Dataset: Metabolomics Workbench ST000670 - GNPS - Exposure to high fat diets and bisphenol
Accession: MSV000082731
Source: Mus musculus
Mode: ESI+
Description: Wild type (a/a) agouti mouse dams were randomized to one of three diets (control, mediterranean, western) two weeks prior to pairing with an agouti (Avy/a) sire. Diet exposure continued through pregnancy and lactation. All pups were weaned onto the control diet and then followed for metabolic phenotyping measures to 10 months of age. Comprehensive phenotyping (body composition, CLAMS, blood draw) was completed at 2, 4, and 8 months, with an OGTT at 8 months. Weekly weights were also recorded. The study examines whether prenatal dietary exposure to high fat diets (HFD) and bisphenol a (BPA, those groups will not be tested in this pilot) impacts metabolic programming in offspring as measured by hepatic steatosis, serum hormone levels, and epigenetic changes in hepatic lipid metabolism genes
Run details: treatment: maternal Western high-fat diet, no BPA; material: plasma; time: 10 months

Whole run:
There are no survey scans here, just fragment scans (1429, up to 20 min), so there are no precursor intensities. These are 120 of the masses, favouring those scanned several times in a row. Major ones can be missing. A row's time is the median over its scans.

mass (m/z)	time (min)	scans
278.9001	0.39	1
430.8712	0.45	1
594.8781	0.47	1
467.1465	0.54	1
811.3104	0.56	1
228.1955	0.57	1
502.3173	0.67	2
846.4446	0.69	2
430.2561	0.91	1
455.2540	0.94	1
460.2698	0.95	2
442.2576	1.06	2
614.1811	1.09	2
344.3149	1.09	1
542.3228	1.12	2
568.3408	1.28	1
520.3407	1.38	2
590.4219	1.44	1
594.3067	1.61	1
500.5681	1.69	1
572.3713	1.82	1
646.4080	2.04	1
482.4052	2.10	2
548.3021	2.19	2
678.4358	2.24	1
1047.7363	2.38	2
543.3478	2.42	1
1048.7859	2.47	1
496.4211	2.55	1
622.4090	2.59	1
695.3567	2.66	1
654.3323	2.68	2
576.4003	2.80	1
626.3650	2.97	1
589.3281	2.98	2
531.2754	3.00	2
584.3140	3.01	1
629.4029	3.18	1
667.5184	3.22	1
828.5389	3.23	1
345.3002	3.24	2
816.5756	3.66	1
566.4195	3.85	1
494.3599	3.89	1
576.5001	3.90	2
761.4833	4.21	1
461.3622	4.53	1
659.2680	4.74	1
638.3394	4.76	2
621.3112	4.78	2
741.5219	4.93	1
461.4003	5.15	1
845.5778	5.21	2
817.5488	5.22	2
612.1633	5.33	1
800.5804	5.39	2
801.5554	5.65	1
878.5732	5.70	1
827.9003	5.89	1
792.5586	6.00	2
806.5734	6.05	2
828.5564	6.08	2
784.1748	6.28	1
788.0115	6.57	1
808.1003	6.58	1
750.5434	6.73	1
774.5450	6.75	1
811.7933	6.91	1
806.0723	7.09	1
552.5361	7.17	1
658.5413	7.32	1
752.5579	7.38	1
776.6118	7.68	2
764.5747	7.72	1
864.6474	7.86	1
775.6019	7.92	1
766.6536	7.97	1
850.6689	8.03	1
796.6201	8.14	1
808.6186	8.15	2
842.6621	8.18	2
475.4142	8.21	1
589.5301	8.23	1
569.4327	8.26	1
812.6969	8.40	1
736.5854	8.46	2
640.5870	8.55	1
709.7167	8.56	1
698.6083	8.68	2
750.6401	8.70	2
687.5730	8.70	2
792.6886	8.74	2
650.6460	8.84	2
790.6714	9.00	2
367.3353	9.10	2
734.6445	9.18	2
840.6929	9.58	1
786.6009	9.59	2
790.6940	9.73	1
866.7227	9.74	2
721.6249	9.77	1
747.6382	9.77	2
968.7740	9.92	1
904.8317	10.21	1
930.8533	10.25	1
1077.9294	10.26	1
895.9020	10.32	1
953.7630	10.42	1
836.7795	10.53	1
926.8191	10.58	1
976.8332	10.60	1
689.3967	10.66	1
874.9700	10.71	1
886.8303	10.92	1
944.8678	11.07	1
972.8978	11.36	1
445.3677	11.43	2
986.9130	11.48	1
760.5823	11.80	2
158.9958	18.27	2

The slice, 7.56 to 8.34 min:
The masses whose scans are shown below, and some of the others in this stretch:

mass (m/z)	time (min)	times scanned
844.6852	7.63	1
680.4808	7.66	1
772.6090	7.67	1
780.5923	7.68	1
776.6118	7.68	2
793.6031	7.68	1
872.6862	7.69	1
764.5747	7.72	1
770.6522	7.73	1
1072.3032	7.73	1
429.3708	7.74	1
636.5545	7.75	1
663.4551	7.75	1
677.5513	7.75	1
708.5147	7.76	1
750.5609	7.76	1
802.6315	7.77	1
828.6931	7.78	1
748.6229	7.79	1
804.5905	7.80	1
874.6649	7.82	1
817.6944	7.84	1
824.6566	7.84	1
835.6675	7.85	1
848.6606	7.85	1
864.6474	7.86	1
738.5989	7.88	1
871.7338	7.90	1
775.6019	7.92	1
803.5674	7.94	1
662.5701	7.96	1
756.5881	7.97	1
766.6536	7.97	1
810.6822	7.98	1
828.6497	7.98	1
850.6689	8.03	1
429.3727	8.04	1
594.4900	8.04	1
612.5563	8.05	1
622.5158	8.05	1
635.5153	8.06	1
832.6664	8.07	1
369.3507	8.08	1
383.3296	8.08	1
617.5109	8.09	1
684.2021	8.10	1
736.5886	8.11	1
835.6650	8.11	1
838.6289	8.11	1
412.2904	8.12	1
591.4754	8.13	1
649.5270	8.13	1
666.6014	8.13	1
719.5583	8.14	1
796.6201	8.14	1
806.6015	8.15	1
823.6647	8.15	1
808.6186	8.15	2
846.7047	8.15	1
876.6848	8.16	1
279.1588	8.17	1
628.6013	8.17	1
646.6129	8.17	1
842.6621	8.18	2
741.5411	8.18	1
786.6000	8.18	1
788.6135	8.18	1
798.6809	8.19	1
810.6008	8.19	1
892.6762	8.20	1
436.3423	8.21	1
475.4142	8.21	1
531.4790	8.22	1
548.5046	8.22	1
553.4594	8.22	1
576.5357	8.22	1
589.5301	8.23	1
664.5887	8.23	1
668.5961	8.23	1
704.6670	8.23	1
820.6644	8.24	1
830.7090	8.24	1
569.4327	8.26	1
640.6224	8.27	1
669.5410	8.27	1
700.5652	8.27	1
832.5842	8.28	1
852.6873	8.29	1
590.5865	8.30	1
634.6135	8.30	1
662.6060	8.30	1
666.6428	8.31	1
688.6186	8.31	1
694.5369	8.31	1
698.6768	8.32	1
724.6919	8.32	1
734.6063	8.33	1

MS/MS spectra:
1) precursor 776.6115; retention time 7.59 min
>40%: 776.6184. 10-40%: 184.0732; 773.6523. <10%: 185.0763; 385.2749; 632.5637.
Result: C43H87NO8P+; most likely C43H86NO8P as [M+H]+. No structure assigned. (p = 0.73).
Peak assignments: 184.0732: C5H15NO4P+; 776.6184: C43H87NO8P+ (precursor)

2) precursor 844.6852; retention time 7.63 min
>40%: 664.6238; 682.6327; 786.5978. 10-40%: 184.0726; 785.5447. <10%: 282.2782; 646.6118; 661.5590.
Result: C48H94NO10+; most likely C48H93NO10 as [M+H]+. No structure assigned. (p = 0.97).
Peak assignments: 282.2782: C18H36NO+; 646.6118: C42H80NO3+; 661.5590: C38H77O8+; 664.6238: C42H82NO4+; 682.6327: C42H84NO5+

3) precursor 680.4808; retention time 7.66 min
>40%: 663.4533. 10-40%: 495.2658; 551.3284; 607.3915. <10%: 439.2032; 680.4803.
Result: Likely Tris(2,4-di-tert-butylphenyl)phosphate, CC(C)(C)c1ccc(OP(=O)(Oc2ccc(C(C)(C)C)cc2C(C)(C)C)Oc2ccc(C(C)(C)C)cc2C(C)(C)C)c(C(C)(C)C)c1 (C42H63O4P, [M+NH4]+). (p = 0.73).
Structure candidates for C42H63O4P [M+NH4]+, most likely first: 0.73 Tris(2,4-di-tert-butylphenyl)phosphate, CC(C)(C)c1ccc(OP(=O)(Oc2ccc(C(C)(C)C)cc2C(C)(C)C)Oc2ccc(C(C)(C)C)cc2C(C)(C)C)c(C(C)(C)C)c1; 0.04 tris(3,5-ditert-butylphenyl) phosphate, CC(C)(C)c1cc(OP(=O)(Oc2cc(C(C)(C)C)cc(C(C)(C)C)c2)Oc2cc(C(C)(C)C)cc(C(C)(C)C)c2)cc(C(C)(C)C)c1; 0.23 not listed
Peak assignments: 439.2032: C26H32O4P+; 495.2658: C30H40O4P+; 551.3284: C34H48O4P+; 607.3915: C38H56O4P+; 663.4533: C42H64O4P+; 680.4803: C42H67NO4P+ (precursor)

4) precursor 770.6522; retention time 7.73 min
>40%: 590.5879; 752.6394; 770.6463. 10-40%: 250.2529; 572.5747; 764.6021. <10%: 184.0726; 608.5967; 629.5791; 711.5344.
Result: C45H88NO8+; most likely C45H87NO8 as [M+H]+. No structure assigned. (p = 0.95).
Peak assignments: 250.2529: C17H32N+; 572.5747: C39H74NO+; 590.5879: C39H76NO2+; 608.5967: C39H78NO3+; 752.6394: C45H86NO7+; 770.6463: C45H88NO8+ (precursor)

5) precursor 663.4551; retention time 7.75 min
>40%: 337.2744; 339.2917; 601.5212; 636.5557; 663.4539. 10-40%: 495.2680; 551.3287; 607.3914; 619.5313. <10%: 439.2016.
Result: C42H64O4P+; most likely C42H63O4P as [M+H]+. No structure assigned.

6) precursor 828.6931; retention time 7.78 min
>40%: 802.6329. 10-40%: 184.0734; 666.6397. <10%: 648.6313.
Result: Tentative composition C48H94NO9+. A better scan would help confirm this. Much of the strong signal is not assigned to this ion.

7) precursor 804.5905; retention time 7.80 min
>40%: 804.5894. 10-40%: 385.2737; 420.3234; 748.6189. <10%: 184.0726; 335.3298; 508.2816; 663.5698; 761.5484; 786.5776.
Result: Composition C47H83NO7P+; not identified further. (p = 0.95).
Peak assignments: 184.0726: C5H15NO4P+; 335.3298: C23H43O+; 420.3234: C22H47NO4P+; 508.2816: C27H43NO6P+; 761.5484: C45H78O7P+; 804.5894: C47H83NO7P+ (precursor)

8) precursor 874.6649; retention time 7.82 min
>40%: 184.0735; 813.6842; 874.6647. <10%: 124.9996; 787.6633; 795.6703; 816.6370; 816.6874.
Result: Level 3: PC O-44:7 | C52H92NO7P | [M+H]+.
Peak assignments: 184.0735: C5H15NO4P+; 874.6647: C52H93NO7P+ (precursor)

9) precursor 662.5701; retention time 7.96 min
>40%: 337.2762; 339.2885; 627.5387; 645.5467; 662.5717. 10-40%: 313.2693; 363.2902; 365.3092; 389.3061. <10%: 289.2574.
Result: Composition C41H76NO5+; not identified further. (p = 0.99). Likely class: Glycerolipids.
Peak assignments: 337.2762: C24H35N+•; 339.2885: C21H39O3+; 363.2902: C23H39O3+; 389.3061: C25H41O3+; 627.5387: C41H71O4+; 645.5467: C41H73O5+; 662.5717: C41H76NO5+ (precursor)

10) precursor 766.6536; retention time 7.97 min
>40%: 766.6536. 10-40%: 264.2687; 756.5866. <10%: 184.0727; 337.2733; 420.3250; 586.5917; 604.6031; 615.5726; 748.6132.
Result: Tentative composition C46H88NO7+. (p = 0.74).
Peak assignments: 264.2687: C18H34N+; 337.2733: C21H37O3+; 420.3250: C29H42NO+; 586.5917: C40H76NO+; 604.6031: C40H78NO2+; 615.5726: C41H75O3+; 766.6536: C46H88NO7+ (precursor)

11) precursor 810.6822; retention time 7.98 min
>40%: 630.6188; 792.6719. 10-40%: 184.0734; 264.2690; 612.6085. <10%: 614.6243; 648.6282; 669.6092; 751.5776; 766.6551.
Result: Tentatively the lipid HexCer 42:2;O2 (C48H91NO8, [M+H]+). (p = 0.55).
Peak assignments: 264.2690: C18H34N+; 612.6085: C42H78NO+; 630.6188: C42H80NO2+; 648.6282: C42H82NO3+; 766.6551: C46H88NO7+; 792.6719: C48H90NO7+

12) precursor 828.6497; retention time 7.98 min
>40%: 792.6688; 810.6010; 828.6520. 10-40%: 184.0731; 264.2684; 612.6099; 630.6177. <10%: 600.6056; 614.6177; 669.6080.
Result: Tentative composition C47H91NO8P+. This spectrum alone may not be enough to confirm it.

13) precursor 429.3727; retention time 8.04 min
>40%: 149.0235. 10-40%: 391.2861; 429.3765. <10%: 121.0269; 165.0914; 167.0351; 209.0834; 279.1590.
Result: Tentative composition C29H49O2+. A better scan would help confirm this. Much of the strong signal is not assigned to this ion.

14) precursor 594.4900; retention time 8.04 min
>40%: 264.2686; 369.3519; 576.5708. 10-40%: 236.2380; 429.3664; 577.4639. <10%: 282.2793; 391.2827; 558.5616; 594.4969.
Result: Composition C39H64NO3+; not identified further. A better scan would help confirm this. (p = 0.94).
Peak assignments: 236.2380: C16H30N+; 264.2686: C18H34N+; 282.2793: C18H36NO+; 369.3519: C27H45+; 577.4639: C39H61O3+

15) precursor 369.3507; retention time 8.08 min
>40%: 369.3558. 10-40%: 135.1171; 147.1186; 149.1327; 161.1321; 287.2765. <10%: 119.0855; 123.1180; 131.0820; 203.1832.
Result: By mass alone: 161.1321 C12H17+, 149.1327 C11H17+, 135.1171 C10H15+, 119.0855 C9H11+. Formula: undetermined. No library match.

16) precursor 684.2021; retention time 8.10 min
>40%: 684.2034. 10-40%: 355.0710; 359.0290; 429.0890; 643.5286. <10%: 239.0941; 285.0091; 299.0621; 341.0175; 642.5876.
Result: Reads as siloxane background ion. (p = 0.95)

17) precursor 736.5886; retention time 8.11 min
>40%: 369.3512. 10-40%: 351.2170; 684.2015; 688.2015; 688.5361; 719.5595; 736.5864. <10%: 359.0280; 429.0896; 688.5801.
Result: Tentatively the lipid CE 20:5;O3 (C47H74O5, [M+NH4]+). (p = 0.54).
Peak assignments: 351.2170: C20H31O5+; 369.3512: C27H45+; 719.5595: C47H75O5+; 736.5864: C47H78NO5+ (precursor)

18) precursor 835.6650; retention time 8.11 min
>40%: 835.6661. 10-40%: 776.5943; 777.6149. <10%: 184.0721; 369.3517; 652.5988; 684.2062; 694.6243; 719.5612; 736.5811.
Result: Probably SM 42:2;O2, C47H93N2O6P, as [M+Na]+. (p = 0.71).
Peak assignments: 776.5943: C44H84NNaO6P+; 777.6149: C45H87NaO6P+; 835.6661: C47H93N2NaO6P+ (precursor)

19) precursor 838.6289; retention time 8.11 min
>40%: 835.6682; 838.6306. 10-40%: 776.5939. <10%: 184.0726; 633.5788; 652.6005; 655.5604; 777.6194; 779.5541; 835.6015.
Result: Tentative composition C46H90NNaO8P+.

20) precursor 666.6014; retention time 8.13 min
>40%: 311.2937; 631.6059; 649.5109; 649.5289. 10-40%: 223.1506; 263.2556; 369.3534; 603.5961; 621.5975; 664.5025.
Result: Tentative composition C41H80NO5+. A better scan would help confirm this.

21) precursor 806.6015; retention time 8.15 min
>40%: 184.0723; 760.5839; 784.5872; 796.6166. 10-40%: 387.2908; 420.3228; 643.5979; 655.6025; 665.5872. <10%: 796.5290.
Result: Tentative composition C45H86NNaO7P+. This ion alone may not settle the call.

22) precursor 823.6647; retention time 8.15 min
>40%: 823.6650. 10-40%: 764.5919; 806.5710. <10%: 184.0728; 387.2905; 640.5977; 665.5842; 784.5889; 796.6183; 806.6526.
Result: Composition C46H93N2NaO6P+; not identified further.

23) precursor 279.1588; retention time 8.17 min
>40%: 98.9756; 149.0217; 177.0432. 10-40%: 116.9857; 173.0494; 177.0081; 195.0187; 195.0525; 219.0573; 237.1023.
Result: Composition C16H23O4+; not identified further. Much of the strong signal is not assigned to this ion.

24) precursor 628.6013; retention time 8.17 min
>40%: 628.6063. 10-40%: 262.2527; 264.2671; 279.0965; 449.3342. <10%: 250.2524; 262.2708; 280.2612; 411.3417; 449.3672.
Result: Tentative composition C42H78NO2+.

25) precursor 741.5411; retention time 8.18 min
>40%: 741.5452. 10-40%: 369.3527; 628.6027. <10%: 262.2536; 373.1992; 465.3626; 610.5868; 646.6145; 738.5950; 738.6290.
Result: Elutes with scan 17, and the two masses fit one molecule, C47H74O5, as [M+NH4]+ there and [M+Na]+ here. So this ion is probably C47H74NaO5+.

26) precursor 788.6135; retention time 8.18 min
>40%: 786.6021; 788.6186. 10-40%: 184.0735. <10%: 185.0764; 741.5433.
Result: Level 3: PC 36:1 | C44H86NO8P | [M+H]+.
Peak assignments: 184.0735: C5H15NO4P+; 788.6186: C44H87NO8P+ (precursor)

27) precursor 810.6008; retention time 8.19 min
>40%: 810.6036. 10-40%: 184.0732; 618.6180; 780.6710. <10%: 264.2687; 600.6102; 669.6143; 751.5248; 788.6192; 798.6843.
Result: Comes out with scan 26, and the two masses fit one molecule, C44H86NO8P, as [M+H]+ there and [M+Na]+ here. Going by this scan only: Composition C46H85NO8P+; not identified further. (p = 0.94).
Peak assignments: 184.0732: C5H15NO4P+; 264.2687: C18H34N+; 600.6102: C41H78NO+; 618.6180: C41H80NO2+; 751.5248: C43H76O8P+; 810.6036: C46H85NO8P+ (precursor)

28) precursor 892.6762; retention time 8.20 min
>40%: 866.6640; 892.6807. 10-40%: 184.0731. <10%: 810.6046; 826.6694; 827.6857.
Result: Tentatively the lipid PC 44:5 (C52H94NO8P, [M+H]+). (p = 0.68).
Peak assignments: 184.0731: C5H15NO4P+; 866.6640: C50H93NO8P+; 892.6807: C52H95NO8P+ (precursor)

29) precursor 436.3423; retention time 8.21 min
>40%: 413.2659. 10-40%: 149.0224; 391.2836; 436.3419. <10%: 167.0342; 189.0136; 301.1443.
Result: Composition C26H46NO4+; not identified further. A better scan would help confirm this. Much of the strong signal is not assigned to this ion.

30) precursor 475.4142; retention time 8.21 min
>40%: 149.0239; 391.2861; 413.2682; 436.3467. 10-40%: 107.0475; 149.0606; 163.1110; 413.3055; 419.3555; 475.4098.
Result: Tentative composition C31H55O3+. A better scan would help confirm this. Much of the strong signal is not assigned to this ion.

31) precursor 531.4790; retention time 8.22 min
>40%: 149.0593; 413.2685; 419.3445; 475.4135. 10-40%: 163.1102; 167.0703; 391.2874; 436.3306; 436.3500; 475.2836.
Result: Tentative composition C35H63O3+. A better scan would help confirm this. Much of the strong signal is not assigned to this ion.

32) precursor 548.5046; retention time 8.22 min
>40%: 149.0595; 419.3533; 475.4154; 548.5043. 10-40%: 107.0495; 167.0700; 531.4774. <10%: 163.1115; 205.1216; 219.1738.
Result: [M+NH4]+ of C35H62O3; probably Irganox 1076, CCCCCCCCCCCCCCCCCCOC(=O)CCc1cc(C(C)(C)C)c(O)c(C(C)(C)C)c1 or a near isomer. (p = 0.87).
Structure candidates for C35H62O3 [M+NH4]+, most likely first: 0.50 Irganox 1076, CCCCCCCCCCCCCCCCCCOC(=O)CCc1cc(C(C)(C)C)c(O)c(C(C)(C)C)c1; 0.03 octadecyl 3-(2,3-ditert-butyl-4-hydroxyphenyl)propanoate, CCCCCCCCCCCCCCCCCCOC(=O)CCc1ccc(O)c(C(C)(C)C)c1C(C)(C)C; 0.47 not listed
Peak assignments: 107.0495: C7H7O+; 149.0595: C9H9O2+; 163.1115: C11H15O+; 167.0700: C9H11O3+; 419.3533: C27H47O3+; 475.4154: C31H55O3+; 531.4774: C35H63O3+; 548.5043: C35H66NO3+ (precursor)

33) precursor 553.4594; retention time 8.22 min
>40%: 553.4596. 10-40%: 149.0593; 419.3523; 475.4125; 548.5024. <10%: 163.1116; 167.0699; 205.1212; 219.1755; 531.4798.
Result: Elutes with scan 32, and together they fit one molecule, C35H62O3, as [M+NH4]+ there and [M+Na]+ here. [M+Na]+ of C35H62O3; probably Irganox 1076, CCCCCCCCCCCCCCCCCCOC(=O)CCc1cc(C(C)(C)C)c(O)c(C(C)(C)C)c1 or a near isomer. This ion alone may not settle the call. (p = 0.72).
Peak assignments: 149.0593: C9H9O2+; 163.1116: C11H15O+; 167.0699: C9H11O3+; 205.1212: C11H18NaO2+; 219.1755: C15H23O+; 475.4125: C29H56NaO3+; 553.4596: C35H62NaO3+ (precursor)

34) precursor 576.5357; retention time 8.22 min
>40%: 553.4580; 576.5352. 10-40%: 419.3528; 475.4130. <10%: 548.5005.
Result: Tentative composition C37H70NO3+. A better scan would help confirm this.

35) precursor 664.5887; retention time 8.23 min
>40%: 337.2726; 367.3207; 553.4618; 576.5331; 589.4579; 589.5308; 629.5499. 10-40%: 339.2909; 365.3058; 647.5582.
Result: Composition C41H78NO5+; not identified further. A better scan would help confirm this. (p = 0.97).
Peak assignments: 337.2726: C21H37O3+; 339.2909: C21H39O3+; 365.3058: C23H41O3+; 367.3207: C23H43O3+; 576.5331: C37H70NO3+; 629.5499: C41H73O4+; 647.5582: C41H75O5+

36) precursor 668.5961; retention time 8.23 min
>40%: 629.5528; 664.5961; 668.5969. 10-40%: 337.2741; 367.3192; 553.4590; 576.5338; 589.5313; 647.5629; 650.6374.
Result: Composition C42H79NNaO3+; not identified further. A better scan would help confirm this.

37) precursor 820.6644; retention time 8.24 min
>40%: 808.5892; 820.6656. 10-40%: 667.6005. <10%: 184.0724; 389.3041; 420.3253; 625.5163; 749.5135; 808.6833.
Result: Composition C47H91NNaO8+; not identified further. This ion alone may not settle the call.

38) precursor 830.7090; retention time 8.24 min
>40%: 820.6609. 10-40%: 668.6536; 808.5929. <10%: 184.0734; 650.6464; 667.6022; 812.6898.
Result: Tentative composition C48H96NO9+. Much of the strong signal is not assigned to this ion.

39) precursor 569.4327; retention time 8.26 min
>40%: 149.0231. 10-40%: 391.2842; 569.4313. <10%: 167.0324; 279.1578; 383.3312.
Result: Elutes with scan 32, and the two masses fit one molecule, C35H62O3, as [M+NH4]+ there and [M+K]+ here. That would make the ion C35H62KO3+.

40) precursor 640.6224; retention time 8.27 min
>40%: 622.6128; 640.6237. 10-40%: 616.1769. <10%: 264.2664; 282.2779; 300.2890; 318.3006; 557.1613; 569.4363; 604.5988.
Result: C40H82NO4+; most likely C40H81NO4 as [M+H]+. No structure assigned. (p = 0.99). Likely class: Sphingolipids.
Peak assignments: 282.2779: C18H36NO+; 300.2890: C18H38NO2+; 318.3006: C18H40NO3+; 622.6128: C40H80NO3+; 640.6237: C40H82NO4+ (precursor)

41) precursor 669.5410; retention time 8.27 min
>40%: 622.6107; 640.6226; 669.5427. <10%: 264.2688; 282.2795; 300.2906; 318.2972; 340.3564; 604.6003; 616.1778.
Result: Reads as inorganic or metal-containing ion. (p = 0.80)

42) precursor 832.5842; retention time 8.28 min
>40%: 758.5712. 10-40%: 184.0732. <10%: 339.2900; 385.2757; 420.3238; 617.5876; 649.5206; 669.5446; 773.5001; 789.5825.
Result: Tentative composition C48H83NO8P+.

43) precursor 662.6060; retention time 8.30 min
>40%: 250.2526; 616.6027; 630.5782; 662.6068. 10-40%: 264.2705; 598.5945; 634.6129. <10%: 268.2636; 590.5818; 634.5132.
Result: Elutes with scan 40, and together they fit one molecule, C40H81NO4, as [M+H]+ there and [M+Na]+ here. Probably Cer 40:0;O3, C40H81NO4, as [M+Na]+. This ion alone may not settle the call. (p = 0.70).
Peak assignments: 250.2526: C17H32N+; 268.2636: C17H34NO+; 590.5818: C37H77NNaO2+; 616.6027: C39H79NNaO2+; 630.5782: C39H77NNaO3+; 634.6129: C39H81NNaO3+; 662.6068: C40H81NNaO4+ (precursor)

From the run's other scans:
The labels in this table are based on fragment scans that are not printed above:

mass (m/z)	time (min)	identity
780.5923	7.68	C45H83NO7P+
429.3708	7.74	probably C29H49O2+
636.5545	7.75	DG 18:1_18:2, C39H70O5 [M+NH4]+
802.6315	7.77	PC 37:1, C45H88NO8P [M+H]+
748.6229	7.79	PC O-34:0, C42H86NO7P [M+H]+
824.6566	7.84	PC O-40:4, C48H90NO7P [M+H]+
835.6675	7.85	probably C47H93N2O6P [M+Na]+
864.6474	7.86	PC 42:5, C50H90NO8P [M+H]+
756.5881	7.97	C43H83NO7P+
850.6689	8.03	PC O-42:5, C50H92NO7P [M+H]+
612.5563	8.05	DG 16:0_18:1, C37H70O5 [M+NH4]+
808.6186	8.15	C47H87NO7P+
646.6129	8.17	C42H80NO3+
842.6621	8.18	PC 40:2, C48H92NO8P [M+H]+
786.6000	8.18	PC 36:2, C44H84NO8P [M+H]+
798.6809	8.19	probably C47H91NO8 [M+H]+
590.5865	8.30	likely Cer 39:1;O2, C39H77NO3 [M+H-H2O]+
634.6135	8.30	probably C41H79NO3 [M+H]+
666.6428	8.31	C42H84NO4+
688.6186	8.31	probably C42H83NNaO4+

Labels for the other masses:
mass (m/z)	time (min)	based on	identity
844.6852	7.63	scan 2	probably C48H93NO10 [M+H]+
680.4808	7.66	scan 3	likely Tris(2,4-di-tert-butylphenyl)phosphate, C42H63O4P [M+NH4]+, usually a lab contaminant
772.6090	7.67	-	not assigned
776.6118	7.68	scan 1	probably C43H86NO8P [M+H]+
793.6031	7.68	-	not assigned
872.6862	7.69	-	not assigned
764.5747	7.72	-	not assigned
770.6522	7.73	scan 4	probably C45H87NO8 [M+H]+
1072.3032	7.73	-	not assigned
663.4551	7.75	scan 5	probably C42H63O4P [M+H]+
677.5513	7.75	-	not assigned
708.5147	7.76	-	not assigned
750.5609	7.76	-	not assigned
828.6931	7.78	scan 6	tentatively C48H94NO9+ (the spectrum may be mixed)
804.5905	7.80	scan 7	C47H83NO7P+
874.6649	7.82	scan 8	PC O-44:7, C52H92NO7P [M+H]+
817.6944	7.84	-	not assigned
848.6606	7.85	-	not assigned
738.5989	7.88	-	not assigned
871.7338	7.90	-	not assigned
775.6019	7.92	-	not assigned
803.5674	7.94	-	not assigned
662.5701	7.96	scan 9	C41H76NO5+
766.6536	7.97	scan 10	tentatively C46H88NO7+
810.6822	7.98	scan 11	tentatively HexCer 42:2;O2, C48H91NO8 [M+H]+
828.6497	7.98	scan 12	tentatively C47H91NO8P+
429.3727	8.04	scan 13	tentatively C29H49O2+ (the spectrum may be mixed)
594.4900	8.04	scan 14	probably C39H64NO3+
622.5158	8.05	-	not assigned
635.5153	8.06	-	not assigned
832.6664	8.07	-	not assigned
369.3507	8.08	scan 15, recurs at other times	not assigned (perhaps background, or a peak's tail)
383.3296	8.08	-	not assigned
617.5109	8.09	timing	probably [M+Na]+ of the molecule that gives 612.5563 (DG 16:0_18:1)
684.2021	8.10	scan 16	probably a siloxane background ion
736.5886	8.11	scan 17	tentatively CE 20:5;O3, C47H74O5 [M+NH4]+
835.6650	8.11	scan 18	likely SM 42:2;O2, C47H93N2O6P [M+Na]+
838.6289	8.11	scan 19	tentatively C46H90NNaO8P+
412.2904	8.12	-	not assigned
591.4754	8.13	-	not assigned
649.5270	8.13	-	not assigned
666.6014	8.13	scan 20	tentatively C41H80NO5+
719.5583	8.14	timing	probably [M+H]+ of the molecule that gives 736.5886 (tentatively CE 20:5;O3)
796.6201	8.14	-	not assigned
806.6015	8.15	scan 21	tentatively C45H86NNaO7P+
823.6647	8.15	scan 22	probably C46H93N2NaO6P+
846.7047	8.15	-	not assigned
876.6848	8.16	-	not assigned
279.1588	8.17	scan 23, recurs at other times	probably C16H23O4+ (the spectrum may be mixed) (perhaps background, or a peak's tail)
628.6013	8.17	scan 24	tentatively C42H78NO2+
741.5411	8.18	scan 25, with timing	probably [M+Na]+ of the molecule that gives 736.5886 (tentatively CE 20:5;O3)
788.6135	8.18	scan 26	PC 36:1, C44H86NO8P [M+H]+
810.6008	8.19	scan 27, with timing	C46H85NO8P+, though it may just be [M+Na]+ of the molecule that gives 788.6135 (PC 36:1)
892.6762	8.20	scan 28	tentatively PC 44:5, C52H94NO8P [M+H]+
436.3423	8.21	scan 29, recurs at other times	probably C26H46NO4+ (the spectrum may be mixed) (perhaps background, or a peak's tail)
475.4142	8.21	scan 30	tentatively C31H55O3+ (the spectrum may be mixed)
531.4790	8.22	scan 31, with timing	probably [M+H]+ of the molecule that gives 548.5046 (likely Irganox 1076 or an isomer), usually a lab contaminant
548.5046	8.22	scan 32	likely Irganox 1076 or an isomer, C35H62O3 [M+NH4]+, usually a lab contaminant
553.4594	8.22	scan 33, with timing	probably [M+Na]+ of the molecule that gives 548.5046 (likely Irganox 1076 or an isomer), usually a lab contaminant
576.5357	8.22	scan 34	tentatively C37H70NO3+
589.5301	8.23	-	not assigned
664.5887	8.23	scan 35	probably C41H78NO5+
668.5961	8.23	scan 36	probably C42H79NNaO3+
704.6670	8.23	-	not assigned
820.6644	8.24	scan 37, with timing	probably [M+Na]+ of the molecule that gives 798.6809 (C47H91NO8)
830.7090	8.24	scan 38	tentatively C48H96NO9+ (the spectrum may be mixed)
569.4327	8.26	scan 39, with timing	probably [M+K]+ of the molecule that gives 548.5046 (likely Irganox 1076 or an isomer), usually a lab contaminant
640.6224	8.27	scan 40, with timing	probably [M+H]+ of the molecule that gives 662.6060 (likely Cer 40:0;O3)
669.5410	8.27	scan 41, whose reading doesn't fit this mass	not assigned
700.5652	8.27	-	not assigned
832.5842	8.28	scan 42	tentatively C48H83NO8P+
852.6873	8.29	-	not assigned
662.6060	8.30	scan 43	likely Cer 40:0;O3, C40H81NO4 [M+Na]+
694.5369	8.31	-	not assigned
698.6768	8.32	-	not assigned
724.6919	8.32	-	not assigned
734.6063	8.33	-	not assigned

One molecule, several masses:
- At 8.05 min, 2 masses probably come from one molecule, DG 16:0_18:1 (C37H70O5): 612.5563 [M+NH4]+ and 617.5109 [M+Na]+.
- At 8.11 min, 3 masses probably come from one molecule, tentatively CE 20:5;O3 (C47H74O5): 736.5886 [M+NH4]+, 719.5583 [M+H]+ and 741.5411 [M+Na]+.
- At 8.19 min, 2 masses probably come from one molecule, C47H91NO8: 798.6809 [M+H]+ and 820.6644 [M+Na]+.
- At 8.22 min, 4 masses probably come from one molecule, likely Irganox 1076 or an isomer (C35H62O3), usually a lab contaminant: 548.5046 [M+NH4]+, 531.4790 [M+H]+, 553.4594 [M+Na]+ and 569.4327 [M+K]+.
- At 8.30 min, 2 masses probably come from one molecule, likely Cer 40:0;O3 (C40H81NO4): 662.6060 [M+Na]+ and 640.6224 [M+H]+.